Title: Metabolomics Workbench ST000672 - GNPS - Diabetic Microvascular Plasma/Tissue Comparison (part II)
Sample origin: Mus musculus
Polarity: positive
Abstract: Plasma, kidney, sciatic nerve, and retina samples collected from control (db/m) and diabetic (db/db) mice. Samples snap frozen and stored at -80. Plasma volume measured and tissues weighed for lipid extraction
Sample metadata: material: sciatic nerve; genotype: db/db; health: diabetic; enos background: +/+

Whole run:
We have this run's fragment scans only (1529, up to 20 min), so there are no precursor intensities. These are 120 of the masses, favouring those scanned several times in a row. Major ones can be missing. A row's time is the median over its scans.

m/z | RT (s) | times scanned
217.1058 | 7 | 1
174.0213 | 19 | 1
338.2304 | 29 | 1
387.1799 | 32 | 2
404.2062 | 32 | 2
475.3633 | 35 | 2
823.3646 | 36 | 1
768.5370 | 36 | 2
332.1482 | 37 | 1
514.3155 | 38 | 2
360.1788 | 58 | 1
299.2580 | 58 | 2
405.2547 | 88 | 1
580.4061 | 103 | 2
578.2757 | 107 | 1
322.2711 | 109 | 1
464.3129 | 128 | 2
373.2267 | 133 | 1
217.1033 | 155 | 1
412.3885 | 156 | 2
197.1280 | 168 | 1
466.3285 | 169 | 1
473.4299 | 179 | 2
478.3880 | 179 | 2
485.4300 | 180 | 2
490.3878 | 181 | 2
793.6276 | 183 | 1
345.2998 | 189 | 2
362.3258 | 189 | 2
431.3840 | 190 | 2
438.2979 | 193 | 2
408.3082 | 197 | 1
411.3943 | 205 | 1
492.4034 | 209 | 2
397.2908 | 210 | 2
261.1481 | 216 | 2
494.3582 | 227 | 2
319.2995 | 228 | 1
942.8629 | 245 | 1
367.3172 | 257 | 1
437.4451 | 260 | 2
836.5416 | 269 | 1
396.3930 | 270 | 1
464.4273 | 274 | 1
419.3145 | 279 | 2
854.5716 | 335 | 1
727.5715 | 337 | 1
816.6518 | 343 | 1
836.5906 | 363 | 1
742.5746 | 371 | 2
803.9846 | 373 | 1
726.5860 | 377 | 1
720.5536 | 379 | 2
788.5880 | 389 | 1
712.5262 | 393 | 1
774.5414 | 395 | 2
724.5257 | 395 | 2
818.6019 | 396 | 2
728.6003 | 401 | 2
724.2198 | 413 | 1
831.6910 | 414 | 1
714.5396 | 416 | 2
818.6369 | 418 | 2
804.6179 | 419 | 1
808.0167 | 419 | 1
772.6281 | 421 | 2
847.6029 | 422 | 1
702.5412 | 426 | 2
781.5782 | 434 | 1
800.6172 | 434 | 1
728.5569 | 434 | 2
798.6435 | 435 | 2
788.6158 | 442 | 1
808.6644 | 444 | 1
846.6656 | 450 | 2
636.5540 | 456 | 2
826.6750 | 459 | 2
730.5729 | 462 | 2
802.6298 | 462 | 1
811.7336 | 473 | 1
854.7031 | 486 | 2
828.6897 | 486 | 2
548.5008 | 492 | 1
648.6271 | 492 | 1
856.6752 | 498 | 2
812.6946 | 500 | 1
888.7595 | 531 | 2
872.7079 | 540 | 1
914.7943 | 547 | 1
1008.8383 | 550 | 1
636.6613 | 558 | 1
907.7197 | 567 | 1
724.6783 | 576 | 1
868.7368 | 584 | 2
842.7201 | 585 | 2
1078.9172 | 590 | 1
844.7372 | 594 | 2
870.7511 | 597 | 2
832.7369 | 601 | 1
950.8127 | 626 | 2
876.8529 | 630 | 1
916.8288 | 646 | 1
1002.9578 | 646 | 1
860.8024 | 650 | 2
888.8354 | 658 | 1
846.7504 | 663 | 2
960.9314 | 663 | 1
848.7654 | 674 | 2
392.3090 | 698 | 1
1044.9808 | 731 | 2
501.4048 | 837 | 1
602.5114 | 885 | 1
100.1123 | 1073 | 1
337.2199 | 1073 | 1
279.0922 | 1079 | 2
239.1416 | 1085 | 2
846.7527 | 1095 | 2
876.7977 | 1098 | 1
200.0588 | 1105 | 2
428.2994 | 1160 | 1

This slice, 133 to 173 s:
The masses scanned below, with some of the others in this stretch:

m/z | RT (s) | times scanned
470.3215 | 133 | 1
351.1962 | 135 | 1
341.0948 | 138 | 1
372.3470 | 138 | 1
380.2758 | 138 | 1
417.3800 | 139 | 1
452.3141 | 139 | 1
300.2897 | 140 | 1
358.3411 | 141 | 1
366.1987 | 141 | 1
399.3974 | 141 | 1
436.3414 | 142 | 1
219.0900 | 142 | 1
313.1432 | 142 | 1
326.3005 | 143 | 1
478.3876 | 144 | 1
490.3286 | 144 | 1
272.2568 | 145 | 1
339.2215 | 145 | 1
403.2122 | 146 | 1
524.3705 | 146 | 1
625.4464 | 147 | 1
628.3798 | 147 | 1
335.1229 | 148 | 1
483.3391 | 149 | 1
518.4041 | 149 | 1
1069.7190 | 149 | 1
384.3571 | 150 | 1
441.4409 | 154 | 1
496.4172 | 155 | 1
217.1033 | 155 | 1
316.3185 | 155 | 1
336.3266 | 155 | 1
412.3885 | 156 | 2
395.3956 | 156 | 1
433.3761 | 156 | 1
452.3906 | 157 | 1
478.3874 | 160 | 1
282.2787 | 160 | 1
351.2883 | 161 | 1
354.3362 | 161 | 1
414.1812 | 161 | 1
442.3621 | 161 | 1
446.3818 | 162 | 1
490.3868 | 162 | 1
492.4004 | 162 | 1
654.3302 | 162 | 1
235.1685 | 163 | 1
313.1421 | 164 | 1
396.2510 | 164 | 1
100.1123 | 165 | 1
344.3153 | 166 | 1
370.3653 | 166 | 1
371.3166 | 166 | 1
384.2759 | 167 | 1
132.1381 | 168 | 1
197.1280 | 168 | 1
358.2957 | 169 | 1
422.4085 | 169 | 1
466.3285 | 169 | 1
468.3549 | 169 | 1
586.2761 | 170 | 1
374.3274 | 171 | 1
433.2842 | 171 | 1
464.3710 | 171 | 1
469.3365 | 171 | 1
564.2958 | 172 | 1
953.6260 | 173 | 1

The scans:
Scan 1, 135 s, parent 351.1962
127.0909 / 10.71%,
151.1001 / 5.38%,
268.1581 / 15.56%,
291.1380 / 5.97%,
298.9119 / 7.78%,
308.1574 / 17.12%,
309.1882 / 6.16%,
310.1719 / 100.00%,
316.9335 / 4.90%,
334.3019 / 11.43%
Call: Tentative composition C21H24FN4+.

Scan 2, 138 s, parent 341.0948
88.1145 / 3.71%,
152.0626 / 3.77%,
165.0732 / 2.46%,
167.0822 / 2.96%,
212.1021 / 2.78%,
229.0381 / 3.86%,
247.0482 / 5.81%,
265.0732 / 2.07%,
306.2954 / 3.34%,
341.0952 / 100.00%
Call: No confident formula. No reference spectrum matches.

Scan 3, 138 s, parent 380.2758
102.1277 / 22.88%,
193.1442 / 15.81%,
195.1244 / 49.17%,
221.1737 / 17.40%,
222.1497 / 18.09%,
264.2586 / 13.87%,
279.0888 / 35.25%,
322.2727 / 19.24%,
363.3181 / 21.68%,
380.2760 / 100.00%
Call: Low-mass fragments fit 102.1277 C6H16N+. No confident formula. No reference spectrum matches.

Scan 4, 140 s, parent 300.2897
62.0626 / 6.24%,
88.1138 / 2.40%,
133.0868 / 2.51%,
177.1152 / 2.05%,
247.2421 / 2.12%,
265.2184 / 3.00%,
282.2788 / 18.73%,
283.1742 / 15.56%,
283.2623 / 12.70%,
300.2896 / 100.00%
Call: Tentatively Palmitoylethanolamide, CCCCCCCCCCCCCCCC(=O)NCCO or a related isomer (C18H37NO2, [M+H]+).

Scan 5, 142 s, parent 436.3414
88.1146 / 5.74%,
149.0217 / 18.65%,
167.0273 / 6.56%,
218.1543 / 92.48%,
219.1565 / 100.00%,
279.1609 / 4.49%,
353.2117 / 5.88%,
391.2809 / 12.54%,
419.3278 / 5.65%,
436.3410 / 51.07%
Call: The ion is C26H46NO4+. A better scan would help confirm this.

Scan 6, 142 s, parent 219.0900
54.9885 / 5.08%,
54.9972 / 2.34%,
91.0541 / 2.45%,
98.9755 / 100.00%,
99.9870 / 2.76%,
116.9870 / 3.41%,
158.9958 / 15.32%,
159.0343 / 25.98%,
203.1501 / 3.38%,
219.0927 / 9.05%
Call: Likely metal adduct ion.

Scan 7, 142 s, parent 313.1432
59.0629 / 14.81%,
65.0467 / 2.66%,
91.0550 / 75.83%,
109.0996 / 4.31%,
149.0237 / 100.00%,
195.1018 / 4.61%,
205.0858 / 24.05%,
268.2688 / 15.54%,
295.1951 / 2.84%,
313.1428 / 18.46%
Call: Likely Benzyl butyl phthalate, CCCCOC(=O)c1ccccc1C(=O)OCc1ccccc1 or a close isomer (C19H20O4, [M+H]+).
Chance of each structure for C19H20O4 [M+H]+: Benzyl butyl phthalate, CCCCOC(=O)c1ccccc1C(=O)OCc1ccccc1: 0.44 | none of these: 0.56

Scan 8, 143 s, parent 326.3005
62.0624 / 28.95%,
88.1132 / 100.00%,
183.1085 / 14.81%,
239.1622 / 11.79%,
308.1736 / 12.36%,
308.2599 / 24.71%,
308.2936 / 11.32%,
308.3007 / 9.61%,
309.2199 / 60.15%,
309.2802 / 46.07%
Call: Low-mass fragments fit 88.1132 C5H14N+. No confident formula. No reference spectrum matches.

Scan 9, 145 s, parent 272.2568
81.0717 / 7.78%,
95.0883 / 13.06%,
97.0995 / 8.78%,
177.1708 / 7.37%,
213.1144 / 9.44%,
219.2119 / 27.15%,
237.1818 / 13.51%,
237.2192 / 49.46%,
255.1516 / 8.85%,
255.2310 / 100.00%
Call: Losses from the precursor: NH3 to 255.2310. No confident formula. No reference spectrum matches.

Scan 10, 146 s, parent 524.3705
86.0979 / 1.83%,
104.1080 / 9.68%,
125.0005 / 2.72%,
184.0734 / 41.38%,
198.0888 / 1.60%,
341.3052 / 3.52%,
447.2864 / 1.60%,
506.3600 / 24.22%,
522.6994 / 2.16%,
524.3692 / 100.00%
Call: lysophosphatidylcholine; LPC 18:0; C26H54NO7P; [M+H]+. The spectrum gives chain length, not branching or attachment site.

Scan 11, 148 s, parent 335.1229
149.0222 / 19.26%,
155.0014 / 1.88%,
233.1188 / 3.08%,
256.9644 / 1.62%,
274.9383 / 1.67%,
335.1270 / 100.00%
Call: Tentatively Benzyl butyl phthalate, CCCCOC(=O)c1ccccc1C(=O)OCc1ccccc1 or a related isomer (C19H20O4, [M+Na]+). This ion alone may not settle the call.

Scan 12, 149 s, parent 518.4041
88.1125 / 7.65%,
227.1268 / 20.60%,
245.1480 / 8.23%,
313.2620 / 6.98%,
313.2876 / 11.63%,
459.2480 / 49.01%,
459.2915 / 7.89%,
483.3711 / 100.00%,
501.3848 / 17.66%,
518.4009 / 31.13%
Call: Losses from the precursor: H2O + NH3 to 483.3711. Low-mass fragments fit 88.1125 C5H14N+. No confident formula. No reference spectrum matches.

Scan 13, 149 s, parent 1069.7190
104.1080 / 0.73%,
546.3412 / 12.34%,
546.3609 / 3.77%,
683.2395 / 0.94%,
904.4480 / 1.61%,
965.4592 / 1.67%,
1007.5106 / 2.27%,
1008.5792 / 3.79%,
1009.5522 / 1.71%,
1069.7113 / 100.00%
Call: Appears at about the same time as scan 10, and together they fit one molecule, C26H54NO7P, as [M+H]+ there and [2M+Na]+ here. That would make the ion C52H108N2NaO14P2+.

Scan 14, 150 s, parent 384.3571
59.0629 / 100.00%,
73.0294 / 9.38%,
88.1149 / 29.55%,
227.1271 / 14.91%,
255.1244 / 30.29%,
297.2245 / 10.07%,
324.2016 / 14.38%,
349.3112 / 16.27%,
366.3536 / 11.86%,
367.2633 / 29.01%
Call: Low-mass fragments fit 73.0294 C3H5O2+. No confident formula. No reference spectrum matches.

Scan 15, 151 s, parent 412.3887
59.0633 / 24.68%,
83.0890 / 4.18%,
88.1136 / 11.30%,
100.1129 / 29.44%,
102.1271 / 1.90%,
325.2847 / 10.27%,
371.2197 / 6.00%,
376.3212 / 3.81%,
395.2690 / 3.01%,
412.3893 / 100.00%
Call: Low-mass fragments fit 102.1271 C6H16N+, 100.1129 C6H14N+. No confident formula. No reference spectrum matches.

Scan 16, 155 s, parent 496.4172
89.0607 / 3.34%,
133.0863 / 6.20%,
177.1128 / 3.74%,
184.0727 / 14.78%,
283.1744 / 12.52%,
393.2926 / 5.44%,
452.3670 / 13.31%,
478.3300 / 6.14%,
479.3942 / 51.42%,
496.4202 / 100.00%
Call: Losses from the precursor: NH3 to 479.3942. C26H58NO7+; most likely C26H54O7 as [M+NH4]+. No structure assigned. A better scan would help confirm this.

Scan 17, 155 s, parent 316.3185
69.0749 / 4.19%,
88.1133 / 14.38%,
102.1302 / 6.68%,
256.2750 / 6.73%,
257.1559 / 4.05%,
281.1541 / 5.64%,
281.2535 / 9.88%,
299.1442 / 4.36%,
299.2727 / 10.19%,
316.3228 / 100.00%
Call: Low-mass fragments fit 88.1133 C5H14N+. No confident formula. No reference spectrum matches.

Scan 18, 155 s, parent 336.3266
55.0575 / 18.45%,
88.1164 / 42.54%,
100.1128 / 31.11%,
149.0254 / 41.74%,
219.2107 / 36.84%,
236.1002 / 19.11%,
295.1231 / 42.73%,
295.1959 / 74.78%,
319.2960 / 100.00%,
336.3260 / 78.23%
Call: Tentative composition C22H42NO+. This ion alone may not settle the call.

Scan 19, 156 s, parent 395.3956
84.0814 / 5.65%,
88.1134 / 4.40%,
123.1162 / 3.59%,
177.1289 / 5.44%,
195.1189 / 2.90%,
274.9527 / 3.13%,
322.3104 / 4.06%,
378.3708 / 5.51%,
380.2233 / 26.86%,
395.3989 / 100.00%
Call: Losses from the precursor: NH3 to 378.3708. Low-mass fragments fit 84.0814 C5H10N+. Often a marker: 84.0814 (lysine or pipecolate immonium); isomers are possible. No confident formula. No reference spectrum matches.

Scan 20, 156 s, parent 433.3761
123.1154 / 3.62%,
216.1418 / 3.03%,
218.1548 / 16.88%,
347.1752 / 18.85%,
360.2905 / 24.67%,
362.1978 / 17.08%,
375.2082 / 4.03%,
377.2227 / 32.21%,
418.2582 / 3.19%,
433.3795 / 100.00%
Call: Tentative composition C27H49N2O2+. A better scan would help confirm this.

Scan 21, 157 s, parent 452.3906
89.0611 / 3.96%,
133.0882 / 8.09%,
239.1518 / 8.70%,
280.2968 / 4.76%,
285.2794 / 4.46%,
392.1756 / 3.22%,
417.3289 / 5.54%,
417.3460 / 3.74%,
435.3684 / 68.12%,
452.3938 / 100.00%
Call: Losses from the precursor: NH3 to 435.3684. C24H54NO6+; most likely C24H50O6 as [M+NH4]+. No structure assigned. A better scan would help confirm this.
Chance of each structure for C24H50O6 [M+NH4]+: CCCCCCCCCCCCCCOCCOCCOCCOCCOCCO: 0.46 | none of these: 0.54

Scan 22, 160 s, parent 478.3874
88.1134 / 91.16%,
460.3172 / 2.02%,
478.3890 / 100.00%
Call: Tentative composition C29H52NO4+. A better scan would help confirm this.

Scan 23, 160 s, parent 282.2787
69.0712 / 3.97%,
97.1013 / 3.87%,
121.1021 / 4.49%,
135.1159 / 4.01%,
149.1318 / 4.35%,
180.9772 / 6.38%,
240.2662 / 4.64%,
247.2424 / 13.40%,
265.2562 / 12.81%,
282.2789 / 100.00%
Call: Losses from the precursor: H2O + NH3 to 247.2424. Assigned ions: 247.2424 C18H31+, 149.1318 C11H17+, 121.1021 C9H13+, 97.1013 C7H13+. C18H36NO+; most likely C18H35NO as [M+H]+. No structure assigned.

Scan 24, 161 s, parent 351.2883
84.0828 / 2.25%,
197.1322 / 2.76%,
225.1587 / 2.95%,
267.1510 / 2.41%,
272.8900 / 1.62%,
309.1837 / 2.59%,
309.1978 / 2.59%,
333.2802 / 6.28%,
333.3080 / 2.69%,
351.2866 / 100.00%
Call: Losses from the precursor: H2O to 333.2802. No confident formula. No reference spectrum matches.

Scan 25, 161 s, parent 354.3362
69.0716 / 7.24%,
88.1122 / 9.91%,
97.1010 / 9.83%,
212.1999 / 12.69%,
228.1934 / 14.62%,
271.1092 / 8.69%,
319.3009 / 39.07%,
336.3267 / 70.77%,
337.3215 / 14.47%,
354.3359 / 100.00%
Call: The ion is C22H44NO2+.

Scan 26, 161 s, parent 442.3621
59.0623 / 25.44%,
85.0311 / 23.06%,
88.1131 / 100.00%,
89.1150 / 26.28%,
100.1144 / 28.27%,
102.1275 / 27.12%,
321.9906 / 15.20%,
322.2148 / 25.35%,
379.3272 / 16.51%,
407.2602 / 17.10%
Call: Low-mass fragments fit 102.1275 C6H16N+, 88.1131 C5H14N+. No confident formula. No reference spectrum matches.

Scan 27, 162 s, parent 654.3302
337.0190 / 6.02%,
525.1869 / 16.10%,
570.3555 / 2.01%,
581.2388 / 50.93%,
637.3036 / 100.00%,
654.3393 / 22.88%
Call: [M+NH4]+ of C33H50O8P2; best candidate, uncertain: CC(C)(C)c1ccc(OP2(=O)OCC3(CO2)COP(=O)(Oc2ccc(C(C)(C)C)cc2C(C)(C)C)OC3)c(C(C)(C)C)c1.
Chance of each structure for C33H50O8P2 [M+NH4]+: CC(C)(C)c1ccc(OP2(=O)OCC3(CO2)COP(=O)(Oc2ccc(C(C)(C)C)cc2C(C)(C)C)OC3)c(C(C)(C)C)c1: 0.63 | none of these: 0.37

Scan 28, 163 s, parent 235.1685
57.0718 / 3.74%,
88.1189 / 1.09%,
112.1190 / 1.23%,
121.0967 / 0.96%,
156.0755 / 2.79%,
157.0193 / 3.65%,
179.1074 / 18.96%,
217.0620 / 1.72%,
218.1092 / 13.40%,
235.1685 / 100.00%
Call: Losses from the precursor: C4H8 to 179.1074. C15H23O2+; most likely C15H22O2 as [M+H]+. No structure assigned.

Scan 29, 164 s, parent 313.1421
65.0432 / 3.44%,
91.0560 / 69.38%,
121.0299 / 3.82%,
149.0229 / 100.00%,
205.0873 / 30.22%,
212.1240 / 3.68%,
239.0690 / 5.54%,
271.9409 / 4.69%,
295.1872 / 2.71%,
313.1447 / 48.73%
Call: Likely Benzyl butyl phthalate, CCCCOC(=O)c1ccccc1C(=O)OCc1ccccc1 or a close isomer (C19H20O4, [M+H]+). A better scan would help confirm this.

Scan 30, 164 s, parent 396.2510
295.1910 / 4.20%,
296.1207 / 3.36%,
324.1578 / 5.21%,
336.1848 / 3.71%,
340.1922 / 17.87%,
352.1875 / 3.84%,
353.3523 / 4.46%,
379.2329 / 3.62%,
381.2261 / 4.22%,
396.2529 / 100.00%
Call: Losses from the precursor: C4H8 to 340.1922. Tentative composition C25H34NO3+. A better scan would help confirm this.

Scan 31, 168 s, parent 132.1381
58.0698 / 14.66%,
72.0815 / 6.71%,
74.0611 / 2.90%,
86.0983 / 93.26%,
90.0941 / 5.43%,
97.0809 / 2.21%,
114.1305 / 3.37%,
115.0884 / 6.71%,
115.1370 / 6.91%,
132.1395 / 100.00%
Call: Tentative composition C7H18NO+. A better scan would help confirm this. Some main peaks are unassigned, so the spectrum may be mixed.

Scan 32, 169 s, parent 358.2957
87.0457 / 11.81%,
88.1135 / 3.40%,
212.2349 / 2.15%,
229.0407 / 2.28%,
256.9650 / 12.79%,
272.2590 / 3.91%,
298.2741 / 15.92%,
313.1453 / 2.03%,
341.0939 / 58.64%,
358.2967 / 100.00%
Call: Tentative composition C20H40NO4+. This spectrum alone may not be enough to confirm it.

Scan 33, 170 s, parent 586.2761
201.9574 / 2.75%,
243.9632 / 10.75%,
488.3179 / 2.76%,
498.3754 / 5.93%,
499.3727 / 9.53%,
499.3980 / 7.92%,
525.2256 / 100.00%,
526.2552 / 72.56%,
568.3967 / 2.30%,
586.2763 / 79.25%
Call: Tentative formulas, best first: C23H50NNaO10PS+ 0.81. Top candidate: [M+Na]+ of C23H50NO10PS. Assuming C23H50NNaO10PS+: fragment formulas: 526.2552 C21H46NNaO8PS+, 525.2256 C21H43NaO9PS+. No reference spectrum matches.

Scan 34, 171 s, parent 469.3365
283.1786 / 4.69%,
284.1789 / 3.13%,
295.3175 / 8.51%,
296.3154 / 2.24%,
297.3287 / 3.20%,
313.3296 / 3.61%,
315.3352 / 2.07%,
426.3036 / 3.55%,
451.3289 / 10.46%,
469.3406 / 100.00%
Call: Losses from the precursor: H2O to 451.3289. No confident formula. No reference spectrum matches.

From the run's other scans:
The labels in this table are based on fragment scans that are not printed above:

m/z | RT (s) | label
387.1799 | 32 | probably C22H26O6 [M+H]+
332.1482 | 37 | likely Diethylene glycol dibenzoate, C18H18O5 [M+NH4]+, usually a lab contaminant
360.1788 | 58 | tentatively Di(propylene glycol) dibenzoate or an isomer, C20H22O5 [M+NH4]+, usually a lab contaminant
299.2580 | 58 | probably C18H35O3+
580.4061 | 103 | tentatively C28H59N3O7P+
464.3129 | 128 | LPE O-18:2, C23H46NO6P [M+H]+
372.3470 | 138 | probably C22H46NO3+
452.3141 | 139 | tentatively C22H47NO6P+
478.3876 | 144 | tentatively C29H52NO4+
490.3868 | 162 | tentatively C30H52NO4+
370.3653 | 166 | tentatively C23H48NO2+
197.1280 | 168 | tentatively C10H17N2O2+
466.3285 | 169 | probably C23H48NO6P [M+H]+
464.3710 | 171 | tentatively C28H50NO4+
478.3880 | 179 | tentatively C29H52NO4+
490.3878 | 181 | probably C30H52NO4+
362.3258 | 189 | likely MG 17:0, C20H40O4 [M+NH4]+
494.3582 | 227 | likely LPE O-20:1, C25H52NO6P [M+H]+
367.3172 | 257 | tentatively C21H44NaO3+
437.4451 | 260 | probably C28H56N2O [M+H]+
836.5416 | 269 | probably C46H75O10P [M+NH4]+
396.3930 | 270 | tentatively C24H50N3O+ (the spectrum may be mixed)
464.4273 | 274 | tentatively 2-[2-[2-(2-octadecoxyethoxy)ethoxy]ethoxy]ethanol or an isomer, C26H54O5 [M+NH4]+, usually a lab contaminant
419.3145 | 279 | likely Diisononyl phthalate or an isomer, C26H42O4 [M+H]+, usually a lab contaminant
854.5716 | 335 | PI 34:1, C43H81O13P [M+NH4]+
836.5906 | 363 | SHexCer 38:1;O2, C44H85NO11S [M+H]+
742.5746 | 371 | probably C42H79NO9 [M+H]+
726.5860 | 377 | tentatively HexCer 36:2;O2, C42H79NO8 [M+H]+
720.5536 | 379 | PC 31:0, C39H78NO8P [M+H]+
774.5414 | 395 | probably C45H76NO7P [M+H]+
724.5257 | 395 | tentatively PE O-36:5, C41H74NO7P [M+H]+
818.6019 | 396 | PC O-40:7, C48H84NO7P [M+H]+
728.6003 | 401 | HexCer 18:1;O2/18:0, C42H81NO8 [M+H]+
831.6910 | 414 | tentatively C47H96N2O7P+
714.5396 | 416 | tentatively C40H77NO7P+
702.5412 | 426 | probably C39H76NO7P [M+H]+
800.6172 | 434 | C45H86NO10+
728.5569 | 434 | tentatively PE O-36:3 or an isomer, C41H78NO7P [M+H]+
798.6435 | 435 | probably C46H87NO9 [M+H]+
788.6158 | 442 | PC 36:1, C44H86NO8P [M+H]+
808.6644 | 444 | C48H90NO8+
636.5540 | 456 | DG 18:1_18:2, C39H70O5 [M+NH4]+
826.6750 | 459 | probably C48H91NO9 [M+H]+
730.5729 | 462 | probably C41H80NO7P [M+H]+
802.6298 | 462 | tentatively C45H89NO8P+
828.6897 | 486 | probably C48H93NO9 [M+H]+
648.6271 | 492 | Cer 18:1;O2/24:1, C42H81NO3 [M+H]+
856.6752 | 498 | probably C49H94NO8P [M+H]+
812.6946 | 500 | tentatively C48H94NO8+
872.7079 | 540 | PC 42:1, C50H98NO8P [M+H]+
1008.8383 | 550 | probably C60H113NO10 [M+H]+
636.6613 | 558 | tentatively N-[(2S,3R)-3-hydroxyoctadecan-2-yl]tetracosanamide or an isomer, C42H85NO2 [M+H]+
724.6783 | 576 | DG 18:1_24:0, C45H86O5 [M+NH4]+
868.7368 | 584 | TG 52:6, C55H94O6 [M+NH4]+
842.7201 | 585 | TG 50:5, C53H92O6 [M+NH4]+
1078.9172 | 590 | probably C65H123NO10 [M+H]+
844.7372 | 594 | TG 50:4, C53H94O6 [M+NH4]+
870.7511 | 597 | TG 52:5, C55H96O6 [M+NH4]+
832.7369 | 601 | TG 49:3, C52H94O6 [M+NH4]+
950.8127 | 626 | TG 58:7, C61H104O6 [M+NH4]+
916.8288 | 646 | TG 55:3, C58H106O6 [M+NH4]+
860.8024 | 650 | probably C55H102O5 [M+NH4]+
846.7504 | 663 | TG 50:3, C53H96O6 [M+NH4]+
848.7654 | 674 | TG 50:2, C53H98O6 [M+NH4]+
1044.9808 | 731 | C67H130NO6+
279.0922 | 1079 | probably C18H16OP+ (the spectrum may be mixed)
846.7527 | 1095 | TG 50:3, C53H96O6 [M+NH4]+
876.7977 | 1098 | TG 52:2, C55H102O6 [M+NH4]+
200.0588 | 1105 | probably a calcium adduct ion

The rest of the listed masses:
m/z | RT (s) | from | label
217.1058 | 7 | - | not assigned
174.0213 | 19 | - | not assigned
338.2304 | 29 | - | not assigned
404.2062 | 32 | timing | probably [M+NH4]+ of the molecule that gives 387.1799 (C22H26O6)
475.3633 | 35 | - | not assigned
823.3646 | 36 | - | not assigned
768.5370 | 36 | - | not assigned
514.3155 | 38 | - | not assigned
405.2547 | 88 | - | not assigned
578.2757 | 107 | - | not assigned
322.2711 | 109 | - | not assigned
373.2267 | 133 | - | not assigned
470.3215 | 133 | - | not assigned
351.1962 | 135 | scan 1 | tentatively C21H24FN4+
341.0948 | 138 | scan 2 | not assigned
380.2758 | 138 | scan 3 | not assigned
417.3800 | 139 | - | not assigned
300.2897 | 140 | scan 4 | tentatively Palmitoylethanolamide or an isomer, C18H37NO2 [M+H]+
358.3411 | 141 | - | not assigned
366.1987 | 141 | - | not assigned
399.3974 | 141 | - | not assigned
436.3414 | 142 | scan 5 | probably C26H46NO4+
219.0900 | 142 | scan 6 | probably a metal adduct ion
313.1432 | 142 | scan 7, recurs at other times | likely Benzyl butyl phthalate or an isomer, C19H20O4 [M+H]+, usually a lab contaminant (perhaps background, or a peak's tail)
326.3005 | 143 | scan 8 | not assigned
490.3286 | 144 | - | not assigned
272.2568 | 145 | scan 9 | not assigned
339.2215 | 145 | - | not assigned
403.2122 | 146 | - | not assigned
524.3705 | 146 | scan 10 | LPC 18:0, C26H54NO7P [M+H]+
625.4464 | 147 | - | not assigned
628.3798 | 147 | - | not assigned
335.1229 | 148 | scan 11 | tentatively Benzyl butyl phthalate or an isomer, C19H20O4 [M+Na]+, usually a lab contaminant
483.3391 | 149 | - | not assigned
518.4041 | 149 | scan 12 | not assigned
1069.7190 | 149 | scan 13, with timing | probably [2M+Na]+ of the molecule that gives 524.3705 (LPC 18:0)
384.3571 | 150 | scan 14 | not assigned
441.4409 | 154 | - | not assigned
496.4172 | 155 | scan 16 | probably C26H54O7 [M+NH4]+
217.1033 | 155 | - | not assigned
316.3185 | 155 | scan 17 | not assigned
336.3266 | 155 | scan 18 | tentatively C22H42NO+
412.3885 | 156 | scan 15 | not assigned
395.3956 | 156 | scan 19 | not assigned
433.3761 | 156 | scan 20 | tentatively C27H49N2O2+
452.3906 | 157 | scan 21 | probably C24H50O6 [M+NH4]+
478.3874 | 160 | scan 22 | tentatively C29H52NO4+
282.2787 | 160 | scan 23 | probably C18H35NO [M+H]+
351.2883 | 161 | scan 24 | not assigned
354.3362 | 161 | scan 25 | C22H44NO2+
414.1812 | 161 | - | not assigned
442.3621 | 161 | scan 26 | not assigned
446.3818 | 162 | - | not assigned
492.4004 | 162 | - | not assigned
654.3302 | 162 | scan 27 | tentatively CC(C)(C)c1ccc(OP2(=O)OCC3(CO2)COP(=O)(Oc2ccc(C(C)(C)C)cc2C(C)(C)C)OC3)c(C(C)(C)C)c1, C33H50O8P2 [M+NH4]+, usually a lab contaminant
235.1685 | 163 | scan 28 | probably C15H22O2 [M+H]+
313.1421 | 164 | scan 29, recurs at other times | likely Benzyl butyl phthalate or an isomer, C19H20O4 [M+H]+, usually a lab contaminant (perhaps background, or a peak's tail)
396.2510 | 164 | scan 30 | tentatively C25H34NO3+
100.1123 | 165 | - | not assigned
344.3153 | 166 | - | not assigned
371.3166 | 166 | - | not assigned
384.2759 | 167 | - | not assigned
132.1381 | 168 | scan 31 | tentatively C7H18NO+ (the spectrum may be mixed)
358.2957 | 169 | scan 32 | tentatively C20H40NO4+
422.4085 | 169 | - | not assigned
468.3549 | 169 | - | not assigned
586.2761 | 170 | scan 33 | not assigned
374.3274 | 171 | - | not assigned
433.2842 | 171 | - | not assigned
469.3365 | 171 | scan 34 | not assigned
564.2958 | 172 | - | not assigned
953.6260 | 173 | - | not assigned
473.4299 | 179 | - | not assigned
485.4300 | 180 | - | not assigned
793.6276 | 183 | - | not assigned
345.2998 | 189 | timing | probably [M+H]+ of the molecule that gives 362.3258 (likely MG 17:0)
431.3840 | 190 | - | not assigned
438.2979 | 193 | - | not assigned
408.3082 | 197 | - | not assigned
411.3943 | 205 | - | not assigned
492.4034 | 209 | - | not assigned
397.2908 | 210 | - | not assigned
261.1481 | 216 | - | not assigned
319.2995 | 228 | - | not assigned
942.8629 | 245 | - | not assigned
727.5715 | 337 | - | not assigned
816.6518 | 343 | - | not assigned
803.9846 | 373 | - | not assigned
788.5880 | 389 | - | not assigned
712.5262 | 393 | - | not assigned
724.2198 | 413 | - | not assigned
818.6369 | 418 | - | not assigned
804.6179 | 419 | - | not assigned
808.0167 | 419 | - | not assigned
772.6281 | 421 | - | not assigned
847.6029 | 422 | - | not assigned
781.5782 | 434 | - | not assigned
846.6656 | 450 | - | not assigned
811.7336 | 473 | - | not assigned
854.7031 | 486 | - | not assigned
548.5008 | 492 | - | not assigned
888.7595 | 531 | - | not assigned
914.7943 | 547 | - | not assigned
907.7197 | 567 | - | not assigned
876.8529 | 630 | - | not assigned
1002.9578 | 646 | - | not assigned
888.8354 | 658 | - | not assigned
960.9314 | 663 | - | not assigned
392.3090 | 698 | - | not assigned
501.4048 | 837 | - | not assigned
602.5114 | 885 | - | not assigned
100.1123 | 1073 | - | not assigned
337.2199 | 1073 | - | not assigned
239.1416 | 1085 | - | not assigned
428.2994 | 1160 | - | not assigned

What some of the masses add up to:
- At 32 s, 2 masses probably come from one molecule, C22H26O6: 387.1799 [M+H]+ and 404.2062 [M+NH4]+.
- At 146 s, 2 masses probably come from one molecule, LPC 18:0 (C26H54NO7P): 524.3705 [M+H]+ and 1069.7190 [2M+Na]+.
- At 189 s, 2 masses probably come from one molecule, likely MG 17:0 (C20H40O4): 362.3258 [M+NH4]+ and 345.2998 [M+H]+.